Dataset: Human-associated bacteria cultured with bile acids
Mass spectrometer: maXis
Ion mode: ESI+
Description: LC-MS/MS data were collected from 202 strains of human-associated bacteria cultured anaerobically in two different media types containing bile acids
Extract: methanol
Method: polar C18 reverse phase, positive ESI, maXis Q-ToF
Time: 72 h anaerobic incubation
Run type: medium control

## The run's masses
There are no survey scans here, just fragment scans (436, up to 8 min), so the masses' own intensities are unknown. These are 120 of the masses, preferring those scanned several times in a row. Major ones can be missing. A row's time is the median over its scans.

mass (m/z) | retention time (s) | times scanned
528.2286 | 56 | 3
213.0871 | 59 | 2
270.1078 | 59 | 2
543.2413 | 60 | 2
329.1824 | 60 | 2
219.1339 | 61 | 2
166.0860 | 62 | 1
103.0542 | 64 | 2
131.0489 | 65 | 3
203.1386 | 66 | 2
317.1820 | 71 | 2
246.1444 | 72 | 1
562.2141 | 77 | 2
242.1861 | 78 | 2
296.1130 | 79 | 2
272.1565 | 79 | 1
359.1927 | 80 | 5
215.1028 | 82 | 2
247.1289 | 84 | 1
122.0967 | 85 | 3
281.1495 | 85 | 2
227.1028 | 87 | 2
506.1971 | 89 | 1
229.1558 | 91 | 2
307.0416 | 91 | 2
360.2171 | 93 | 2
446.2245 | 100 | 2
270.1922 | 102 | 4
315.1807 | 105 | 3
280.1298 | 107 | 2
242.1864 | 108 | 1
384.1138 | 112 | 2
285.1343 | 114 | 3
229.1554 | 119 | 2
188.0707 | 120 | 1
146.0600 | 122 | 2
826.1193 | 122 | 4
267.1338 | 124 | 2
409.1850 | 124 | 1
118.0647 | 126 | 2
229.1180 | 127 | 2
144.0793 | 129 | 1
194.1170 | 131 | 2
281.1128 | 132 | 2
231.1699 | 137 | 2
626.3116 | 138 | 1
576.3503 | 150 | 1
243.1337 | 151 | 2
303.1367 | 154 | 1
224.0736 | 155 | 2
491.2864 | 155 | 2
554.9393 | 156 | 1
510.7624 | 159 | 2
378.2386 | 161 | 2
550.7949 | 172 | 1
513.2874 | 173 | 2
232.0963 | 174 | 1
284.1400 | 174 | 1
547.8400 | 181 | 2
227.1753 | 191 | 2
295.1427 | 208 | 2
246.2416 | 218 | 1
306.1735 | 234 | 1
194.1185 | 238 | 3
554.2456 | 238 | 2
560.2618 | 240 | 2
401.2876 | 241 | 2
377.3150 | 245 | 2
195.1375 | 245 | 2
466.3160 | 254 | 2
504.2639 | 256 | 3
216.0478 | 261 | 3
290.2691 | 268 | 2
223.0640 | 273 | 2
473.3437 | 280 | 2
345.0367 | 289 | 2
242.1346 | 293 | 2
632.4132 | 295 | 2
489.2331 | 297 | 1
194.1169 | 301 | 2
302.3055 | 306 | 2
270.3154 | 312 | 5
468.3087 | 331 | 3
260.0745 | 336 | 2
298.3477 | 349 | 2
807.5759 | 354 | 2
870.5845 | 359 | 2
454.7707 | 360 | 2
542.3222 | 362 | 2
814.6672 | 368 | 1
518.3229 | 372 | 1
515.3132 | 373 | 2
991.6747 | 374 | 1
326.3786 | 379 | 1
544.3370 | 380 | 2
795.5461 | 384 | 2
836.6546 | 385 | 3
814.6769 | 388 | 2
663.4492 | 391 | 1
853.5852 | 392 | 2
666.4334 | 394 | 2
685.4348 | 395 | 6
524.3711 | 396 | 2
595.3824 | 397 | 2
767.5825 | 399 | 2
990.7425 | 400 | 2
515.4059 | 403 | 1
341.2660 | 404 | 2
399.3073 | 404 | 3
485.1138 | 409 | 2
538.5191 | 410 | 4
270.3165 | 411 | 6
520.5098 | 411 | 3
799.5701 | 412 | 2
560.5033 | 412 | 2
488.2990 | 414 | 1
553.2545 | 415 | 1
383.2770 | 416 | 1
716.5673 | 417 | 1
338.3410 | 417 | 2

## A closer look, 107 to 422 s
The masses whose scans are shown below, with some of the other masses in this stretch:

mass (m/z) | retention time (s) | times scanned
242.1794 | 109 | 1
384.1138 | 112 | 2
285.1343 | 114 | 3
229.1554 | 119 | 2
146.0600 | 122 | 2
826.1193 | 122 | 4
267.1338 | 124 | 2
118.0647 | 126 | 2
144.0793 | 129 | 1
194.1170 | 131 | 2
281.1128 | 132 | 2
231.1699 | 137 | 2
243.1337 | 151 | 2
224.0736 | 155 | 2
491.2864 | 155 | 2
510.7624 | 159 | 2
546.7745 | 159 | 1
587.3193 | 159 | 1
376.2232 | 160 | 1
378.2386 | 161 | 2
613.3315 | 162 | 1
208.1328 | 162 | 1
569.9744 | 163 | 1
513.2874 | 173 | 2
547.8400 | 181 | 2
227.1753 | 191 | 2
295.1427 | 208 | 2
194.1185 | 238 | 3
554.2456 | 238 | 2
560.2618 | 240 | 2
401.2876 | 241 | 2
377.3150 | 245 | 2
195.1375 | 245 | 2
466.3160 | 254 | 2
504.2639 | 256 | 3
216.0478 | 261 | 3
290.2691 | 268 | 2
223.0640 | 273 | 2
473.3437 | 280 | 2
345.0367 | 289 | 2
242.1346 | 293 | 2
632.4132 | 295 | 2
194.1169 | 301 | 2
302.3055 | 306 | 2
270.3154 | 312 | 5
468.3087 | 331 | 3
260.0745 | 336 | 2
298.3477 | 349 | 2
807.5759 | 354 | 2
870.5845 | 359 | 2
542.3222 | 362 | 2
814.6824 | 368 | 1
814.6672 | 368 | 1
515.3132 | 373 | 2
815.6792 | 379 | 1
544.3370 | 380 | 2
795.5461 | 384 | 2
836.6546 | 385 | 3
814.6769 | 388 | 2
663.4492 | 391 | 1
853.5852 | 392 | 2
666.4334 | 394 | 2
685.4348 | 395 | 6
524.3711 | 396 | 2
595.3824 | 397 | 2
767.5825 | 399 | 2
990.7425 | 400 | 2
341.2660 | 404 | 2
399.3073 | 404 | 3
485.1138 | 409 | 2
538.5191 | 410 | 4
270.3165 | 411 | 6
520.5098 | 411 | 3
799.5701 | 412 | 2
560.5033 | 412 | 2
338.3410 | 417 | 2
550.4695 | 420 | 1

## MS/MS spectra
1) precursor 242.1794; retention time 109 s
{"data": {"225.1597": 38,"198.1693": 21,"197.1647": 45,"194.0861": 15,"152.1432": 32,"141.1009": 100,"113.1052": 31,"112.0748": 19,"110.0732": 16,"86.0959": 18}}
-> Unknown.

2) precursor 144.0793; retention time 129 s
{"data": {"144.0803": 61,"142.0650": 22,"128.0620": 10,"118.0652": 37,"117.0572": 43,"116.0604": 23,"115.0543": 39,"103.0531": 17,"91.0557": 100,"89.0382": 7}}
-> Fragments with one fitting formula: 142.0650 C10H8N+, 118.0652 C8H8N+, 115.0543 C9H7+, 89.0382 C7H5+.

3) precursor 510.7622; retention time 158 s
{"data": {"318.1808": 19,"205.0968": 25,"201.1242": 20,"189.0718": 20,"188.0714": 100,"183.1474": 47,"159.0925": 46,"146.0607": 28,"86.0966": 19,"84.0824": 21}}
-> Fragments with one fitting formula: 86.0966 C5H12N+. Possible markers: 86.0966 (leucine or isoleucine immonium).

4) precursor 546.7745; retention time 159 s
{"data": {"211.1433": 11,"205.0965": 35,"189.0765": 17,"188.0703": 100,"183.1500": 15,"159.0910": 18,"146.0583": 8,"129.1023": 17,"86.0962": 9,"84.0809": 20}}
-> Fragments with one fitting formula: 159.0910 C10H11N2+, 86.0962 C5H12N+, 84.0809 C5H10N+. Possible markers: 159.0910 (tryptophan immonium), 84.0809 (lysine or pipecolate immonium).

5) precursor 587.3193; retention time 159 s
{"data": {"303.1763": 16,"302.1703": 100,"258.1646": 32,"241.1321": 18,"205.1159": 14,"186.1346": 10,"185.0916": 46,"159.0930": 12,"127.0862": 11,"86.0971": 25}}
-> C29H43N6O7+; most likely C29H42N6O7 as [M+H]+. No structure assigned. A better scan would help confirm this.
Peaks: 86.0971 C5H12N+; 127.0862 C6H11N2O+; 185.0916 C8H13N2O3+; 186.1346 C7H16N5O+; 302.1703 C13H24N3O5+

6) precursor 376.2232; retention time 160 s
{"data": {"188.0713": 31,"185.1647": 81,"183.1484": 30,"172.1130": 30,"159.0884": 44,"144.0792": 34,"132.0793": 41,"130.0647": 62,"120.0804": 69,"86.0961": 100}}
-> Ion formula probably C20H30N3O4+.
Peaks: 86.0961 C5H12N+; 120.0804 C8H10N+; 130.0647 C9H8N+; 172.1130 C12H14N+; 183.1484 C10H19N2O+; 185.1647 C10H21N2O+; 188.0713 C11H10NO2+

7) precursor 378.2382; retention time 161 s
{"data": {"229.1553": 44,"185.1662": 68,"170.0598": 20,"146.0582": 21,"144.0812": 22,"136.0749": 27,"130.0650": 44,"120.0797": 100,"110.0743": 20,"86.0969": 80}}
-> Ion formula probably C20H32N3O4+.

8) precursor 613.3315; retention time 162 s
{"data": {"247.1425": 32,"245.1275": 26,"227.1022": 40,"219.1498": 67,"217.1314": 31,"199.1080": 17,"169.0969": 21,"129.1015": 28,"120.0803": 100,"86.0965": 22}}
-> Fragments with one fitting formula: 120.0803 C8H10N+, 86.0965 C5H12N+. Possible markers: 120.0803 (phenylalanine immonium), 86.0965 (leucine or isoleucine immonium).

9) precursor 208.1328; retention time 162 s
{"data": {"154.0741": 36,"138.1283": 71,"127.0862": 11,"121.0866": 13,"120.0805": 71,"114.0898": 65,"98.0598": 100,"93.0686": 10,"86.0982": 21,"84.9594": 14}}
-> Ion formula probably C12H18NO2+.
Peaks: 98.0598 C5H8NO+; 120.0805 C8H10N+ (C4H8O2 lost); 138.1283 C9H16N+ (C3H2O2 lost)

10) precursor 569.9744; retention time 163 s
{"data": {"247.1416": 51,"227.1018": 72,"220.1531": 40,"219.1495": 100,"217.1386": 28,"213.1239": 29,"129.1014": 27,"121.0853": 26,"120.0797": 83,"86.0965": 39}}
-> Fragments with one fitting formula: 86.0965 C5H12N+. Possible markers: 86.0965 (leucine or isoleucine immonium).

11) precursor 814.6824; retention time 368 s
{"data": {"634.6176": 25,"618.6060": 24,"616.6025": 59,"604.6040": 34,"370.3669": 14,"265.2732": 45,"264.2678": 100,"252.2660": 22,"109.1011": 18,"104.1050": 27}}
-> Mass differences fit C6H12O6 to 634.6176. Fragments with one fitting formula: 109.1011 C8H13+.

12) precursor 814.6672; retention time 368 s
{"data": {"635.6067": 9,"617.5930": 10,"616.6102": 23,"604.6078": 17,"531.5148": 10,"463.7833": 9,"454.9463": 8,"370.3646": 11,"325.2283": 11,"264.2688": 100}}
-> Ion formula probably C47H93NO7P+. Another ion of the same compound would help confirm this.
Peaks: 264.2688 C18H34N+; 531.5148 C36H67O2+; 617.5930 C44H75N+•

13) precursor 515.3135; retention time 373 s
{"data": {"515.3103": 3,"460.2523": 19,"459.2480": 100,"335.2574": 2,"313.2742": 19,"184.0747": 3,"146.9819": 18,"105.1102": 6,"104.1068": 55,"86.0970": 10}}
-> Fragments with one fitting formula: 104.1068 C5H14NO+, 86.0970 C5H12N+. Possible markers: 104.1068 (choline).

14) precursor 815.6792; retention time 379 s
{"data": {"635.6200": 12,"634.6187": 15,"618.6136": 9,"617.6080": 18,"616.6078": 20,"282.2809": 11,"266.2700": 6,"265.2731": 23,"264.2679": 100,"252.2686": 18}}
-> A weak lead: HexCer 41:1;O3, C47H91NO9, [M+H]+. What was isolated is the M+1 isotope of that ion.

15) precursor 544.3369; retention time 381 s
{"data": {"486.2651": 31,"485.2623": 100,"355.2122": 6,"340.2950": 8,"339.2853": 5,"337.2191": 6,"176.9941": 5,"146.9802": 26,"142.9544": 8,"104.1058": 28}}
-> A weak lead: LPC 18:1, C26H52NO7P, [M+Na]+.
Peaks: 339.2853 C19H40NaO3+; 485.2623 C23H43NaO7P+ (C3H9N lost)

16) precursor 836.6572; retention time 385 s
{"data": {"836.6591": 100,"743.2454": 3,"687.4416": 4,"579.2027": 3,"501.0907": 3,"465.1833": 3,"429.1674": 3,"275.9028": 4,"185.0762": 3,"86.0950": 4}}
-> The ion is C47H91NNaO9+. Another ion of the same compound would help confirm this.

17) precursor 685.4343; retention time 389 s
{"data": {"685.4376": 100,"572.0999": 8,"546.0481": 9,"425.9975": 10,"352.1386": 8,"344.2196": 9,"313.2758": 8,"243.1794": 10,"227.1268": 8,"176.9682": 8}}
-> Ion formula probably C42H63NaO4P+. Another ion of the same compound would help confirm this.

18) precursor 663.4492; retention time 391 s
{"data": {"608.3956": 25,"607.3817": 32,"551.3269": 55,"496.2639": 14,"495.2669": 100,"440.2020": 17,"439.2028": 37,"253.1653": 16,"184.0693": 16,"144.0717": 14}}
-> [M+H]+ of C42H63O4P; best candidate, uncertain: Tris(2,4-di-tert-butylphenyl)phosphate, CC(C)(C)c1ccc(OP(=O)(Oc2ccc(C(C)(C)C)cc2C(C)(C)C)Oc2ccc(C(C)(C)C)cc2C(C)(C)C)c(C(C)(C)C)c1. A better scan would help confirm this.
Peaks: 439.2028 C26H32O4P+; 495.2669 C30H40O4P+; 551.3269 C34H48O4P+; 608.3956 C38H57O4P+•
Possible structures for C42H63O4P [M+H]+ (probability): 0.69 Tris(2,4-di-tert-butylphenyl)phosphate, CC(C)(C)c1ccc(OP(=O)(Oc2ccc(C(C)(C)C)cc2C(C)(C)C)Oc2ccc(C(C)(C)C)cc2C(C)(C)C)c(C(C)(C)C)c1; 0.31 none of these

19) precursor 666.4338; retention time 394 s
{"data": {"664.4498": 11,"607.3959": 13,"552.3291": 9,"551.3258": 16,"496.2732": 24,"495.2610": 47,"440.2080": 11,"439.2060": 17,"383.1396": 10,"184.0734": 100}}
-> C33H65NO10P+; most likely C33H64NO10P as [M+H]+. No structure assigned. Class: Glycerophospholipids.
Peaks: 184.0734 C5H15NO4P+; 552.3291 C26H51NO9P+; 607.3959 C31H60O9P+ (C2H5NO lost)

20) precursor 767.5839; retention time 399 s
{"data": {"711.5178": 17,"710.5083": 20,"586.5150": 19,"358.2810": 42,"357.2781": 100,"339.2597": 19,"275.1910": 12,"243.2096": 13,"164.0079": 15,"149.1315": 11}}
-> C48H79O7+; most likely C48H78O7 as [M+H]+. No structure assigned.
Peaks: 149.1315 C11H17+; 243.2096 C18H27+; 357.2781 C24H37O2+; 710.5083 C44H70O7+•; 711.5178 C44H71O7+ (C4H8 lost)

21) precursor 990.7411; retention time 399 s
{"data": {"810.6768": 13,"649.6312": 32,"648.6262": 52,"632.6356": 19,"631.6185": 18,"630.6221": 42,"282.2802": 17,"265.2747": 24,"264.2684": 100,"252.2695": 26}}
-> Ion formula probably C54H104NO14+. A better scan would help confirm this.
Peaks: 252.2695 C17H34N+; 264.2684 C18H34N+; 282.2802 C18H36NO+; 630.6221 C42H80NO2+; 632.6356 C42H82NO2+; 648.6262 C42H82NO3+; 810.6768 C48H92NO8+

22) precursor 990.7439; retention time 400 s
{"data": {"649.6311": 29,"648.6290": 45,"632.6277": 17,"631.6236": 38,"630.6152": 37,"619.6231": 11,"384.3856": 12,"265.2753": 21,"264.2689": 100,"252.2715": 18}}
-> Ion formula probably C54H104NO14+. Class: Sphingolipids.
Peaks: 264.2689 C18H34N+; 384.3856 C24H50NO2+; 630.6152 C42H80NO2+; 648.6290 C42H82NO3+

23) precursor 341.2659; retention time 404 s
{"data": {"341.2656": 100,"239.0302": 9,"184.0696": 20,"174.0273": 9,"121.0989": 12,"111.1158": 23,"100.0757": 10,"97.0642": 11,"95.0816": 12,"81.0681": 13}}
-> Not annotated.

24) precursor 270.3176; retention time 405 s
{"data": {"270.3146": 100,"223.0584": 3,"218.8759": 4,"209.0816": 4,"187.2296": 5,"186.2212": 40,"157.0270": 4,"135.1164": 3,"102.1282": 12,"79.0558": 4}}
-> Fragments with one fitting formula: 102.1282 C6H16N+.

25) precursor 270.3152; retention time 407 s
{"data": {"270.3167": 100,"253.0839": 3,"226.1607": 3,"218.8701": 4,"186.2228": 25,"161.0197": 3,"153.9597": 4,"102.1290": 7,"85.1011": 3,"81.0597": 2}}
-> Ion formula probably C18H40N+.

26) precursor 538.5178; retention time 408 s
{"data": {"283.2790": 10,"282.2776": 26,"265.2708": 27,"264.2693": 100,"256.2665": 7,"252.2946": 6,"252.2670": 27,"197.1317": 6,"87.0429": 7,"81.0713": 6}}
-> [M+H]+ of Cer 18:1;O2/16:0, C34H67NO3 (rule-based lipid annotation).
Peaks: 252.2670 C17H34N+; 264.2693 C18H34N+; 282.2776 C18H36NO+

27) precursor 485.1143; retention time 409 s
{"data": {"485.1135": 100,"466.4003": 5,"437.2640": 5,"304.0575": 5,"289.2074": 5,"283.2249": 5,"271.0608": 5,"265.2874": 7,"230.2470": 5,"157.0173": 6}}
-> Ion formula probably C23H21F3N2NaO3S+. Another ion of the same compound would help confirm this.

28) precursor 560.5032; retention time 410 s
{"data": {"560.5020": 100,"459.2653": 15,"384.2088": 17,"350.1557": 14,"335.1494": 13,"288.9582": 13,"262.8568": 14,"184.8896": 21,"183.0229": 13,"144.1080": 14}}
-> Comes out with scan 26, and the two masses fit one molecule, C34H67NO3, as [M+H]+ there and [M+Na]+ here. So this ion is probably C34H67NNaO3+.

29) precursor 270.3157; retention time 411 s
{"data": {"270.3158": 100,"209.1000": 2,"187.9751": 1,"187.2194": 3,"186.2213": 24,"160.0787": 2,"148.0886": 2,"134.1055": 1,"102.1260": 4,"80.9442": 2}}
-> The ion is C18H40N+. A better scan would help confirm this.
Peaks: 186.2213 C12H28N+ (C6H12 lost); 270.3158 precursor

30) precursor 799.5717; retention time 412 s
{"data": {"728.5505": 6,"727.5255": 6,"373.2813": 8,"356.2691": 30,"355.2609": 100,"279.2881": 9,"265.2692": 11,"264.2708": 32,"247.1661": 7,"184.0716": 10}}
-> Ion formula probably C48H79O9+. A better scan would help confirm this.

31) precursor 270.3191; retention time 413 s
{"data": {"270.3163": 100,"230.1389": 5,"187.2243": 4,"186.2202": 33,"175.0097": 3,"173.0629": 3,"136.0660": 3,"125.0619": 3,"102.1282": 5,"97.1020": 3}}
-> Unassigned.

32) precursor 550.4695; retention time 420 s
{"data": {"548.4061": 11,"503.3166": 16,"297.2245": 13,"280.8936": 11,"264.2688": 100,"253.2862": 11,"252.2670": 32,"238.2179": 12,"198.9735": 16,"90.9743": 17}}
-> Candidate ion formulas, none certain: C30H64NO7+, score 0.19.

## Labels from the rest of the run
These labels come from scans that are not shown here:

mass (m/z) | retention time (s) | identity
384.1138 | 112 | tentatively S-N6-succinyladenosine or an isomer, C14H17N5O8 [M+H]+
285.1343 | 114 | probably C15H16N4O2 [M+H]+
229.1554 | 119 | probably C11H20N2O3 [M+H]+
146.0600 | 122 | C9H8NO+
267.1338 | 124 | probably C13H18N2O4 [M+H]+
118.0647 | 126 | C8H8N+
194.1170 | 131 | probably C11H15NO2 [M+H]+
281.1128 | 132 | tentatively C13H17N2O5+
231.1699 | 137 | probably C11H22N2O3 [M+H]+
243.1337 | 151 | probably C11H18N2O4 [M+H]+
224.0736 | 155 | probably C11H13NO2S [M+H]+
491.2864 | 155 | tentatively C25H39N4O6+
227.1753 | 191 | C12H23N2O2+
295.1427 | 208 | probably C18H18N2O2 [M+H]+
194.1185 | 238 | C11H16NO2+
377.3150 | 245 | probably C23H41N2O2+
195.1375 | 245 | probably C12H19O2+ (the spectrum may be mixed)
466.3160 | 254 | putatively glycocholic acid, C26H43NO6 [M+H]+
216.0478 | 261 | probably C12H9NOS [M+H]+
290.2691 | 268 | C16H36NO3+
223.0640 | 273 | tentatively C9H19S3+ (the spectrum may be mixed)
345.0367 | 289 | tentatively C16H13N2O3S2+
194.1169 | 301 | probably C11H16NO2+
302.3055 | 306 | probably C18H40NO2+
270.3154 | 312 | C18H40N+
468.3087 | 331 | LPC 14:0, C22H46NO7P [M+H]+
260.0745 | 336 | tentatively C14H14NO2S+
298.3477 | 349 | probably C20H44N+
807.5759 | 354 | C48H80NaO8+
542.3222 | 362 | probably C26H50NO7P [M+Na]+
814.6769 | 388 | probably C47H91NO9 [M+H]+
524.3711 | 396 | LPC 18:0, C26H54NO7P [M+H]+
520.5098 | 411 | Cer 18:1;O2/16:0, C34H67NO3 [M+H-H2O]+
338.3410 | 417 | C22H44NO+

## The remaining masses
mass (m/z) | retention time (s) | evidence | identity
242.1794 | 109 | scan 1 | unknown
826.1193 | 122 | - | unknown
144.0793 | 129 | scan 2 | unknown
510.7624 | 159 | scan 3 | unknown
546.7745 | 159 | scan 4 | unknown
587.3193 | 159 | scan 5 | probably C29H42N6O7 [M+H]+
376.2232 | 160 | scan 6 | tentatively C20H30N3O4+
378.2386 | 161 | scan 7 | tentatively C20H32N3O4+
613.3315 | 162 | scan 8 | unknown
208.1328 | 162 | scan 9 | tentatively C12H18NO2+
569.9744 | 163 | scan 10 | unknown
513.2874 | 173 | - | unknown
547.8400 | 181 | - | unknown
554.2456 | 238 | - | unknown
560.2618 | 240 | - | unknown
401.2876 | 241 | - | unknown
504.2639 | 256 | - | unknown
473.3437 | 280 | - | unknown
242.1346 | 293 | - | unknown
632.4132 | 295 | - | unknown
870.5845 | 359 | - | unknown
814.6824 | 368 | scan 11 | unknown
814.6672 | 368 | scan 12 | tentatively C47H93NO7P+
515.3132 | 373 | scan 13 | unknown
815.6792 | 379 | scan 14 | perhaps an isotope peak of C47H92NO9+
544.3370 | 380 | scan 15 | tentatively LPC 18:1, C26H52NO7P [M+Na]+
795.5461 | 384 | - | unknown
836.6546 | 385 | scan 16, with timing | probably [M+Na]+ of the molecule that gives 814.6769 (C47H91NO9)
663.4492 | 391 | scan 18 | tentatively Tris(2,4-di-tert-butylphenyl)phosphate, C42H63O4P [M+H]+, usually a lab contaminant
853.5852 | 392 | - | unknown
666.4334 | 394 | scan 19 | probably C33H64NO10P [M+H]+
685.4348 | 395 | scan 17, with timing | probably [M+Na]+ of the molecule that gives 663.4492 (tentatively Tris(2,4-di-tert-butylphenyl)phosphate), usually a lab contaminant
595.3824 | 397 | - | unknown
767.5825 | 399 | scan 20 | probably C48H78O7 [M+H]+
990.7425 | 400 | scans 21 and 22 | tentatively C54H104NO14+
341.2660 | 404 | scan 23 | unknown
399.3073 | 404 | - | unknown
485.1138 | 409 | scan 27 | tentatively C23H21F3N2NaO3S+
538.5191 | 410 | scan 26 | Cer 18:1;O2/16:0, C34H67NO3 [M+H]+
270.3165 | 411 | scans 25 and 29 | tentatively C18H40N+
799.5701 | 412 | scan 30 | tentatively C48H79O9+
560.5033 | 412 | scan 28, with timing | probably [M+Na]+ of the molecule that gives 538.5191 (Cer 18:1;O2/16:0)
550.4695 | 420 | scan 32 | unknown

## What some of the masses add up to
- At 388 s, 2 masses probably come from one molecule, C47H91NO9: 814.6769 [M+H]+ and 836.6546 [M+Na]+.
- At 391 s, 2 masses probably come from one molecule, tentatively Tris(2,4-di-tert-butylphenyl)phosphate (C42H63O4P), usually a lab contaminant: 663.4492 [M+H]+ and 685.4348 [M+Na]+.
- At 410 s, 2 masses probably come from one molecule, Cer 18:1;O2/16:0 (C34H67NO3): 538.5191 [M+H]+ and 560.5033 [M+Na]+.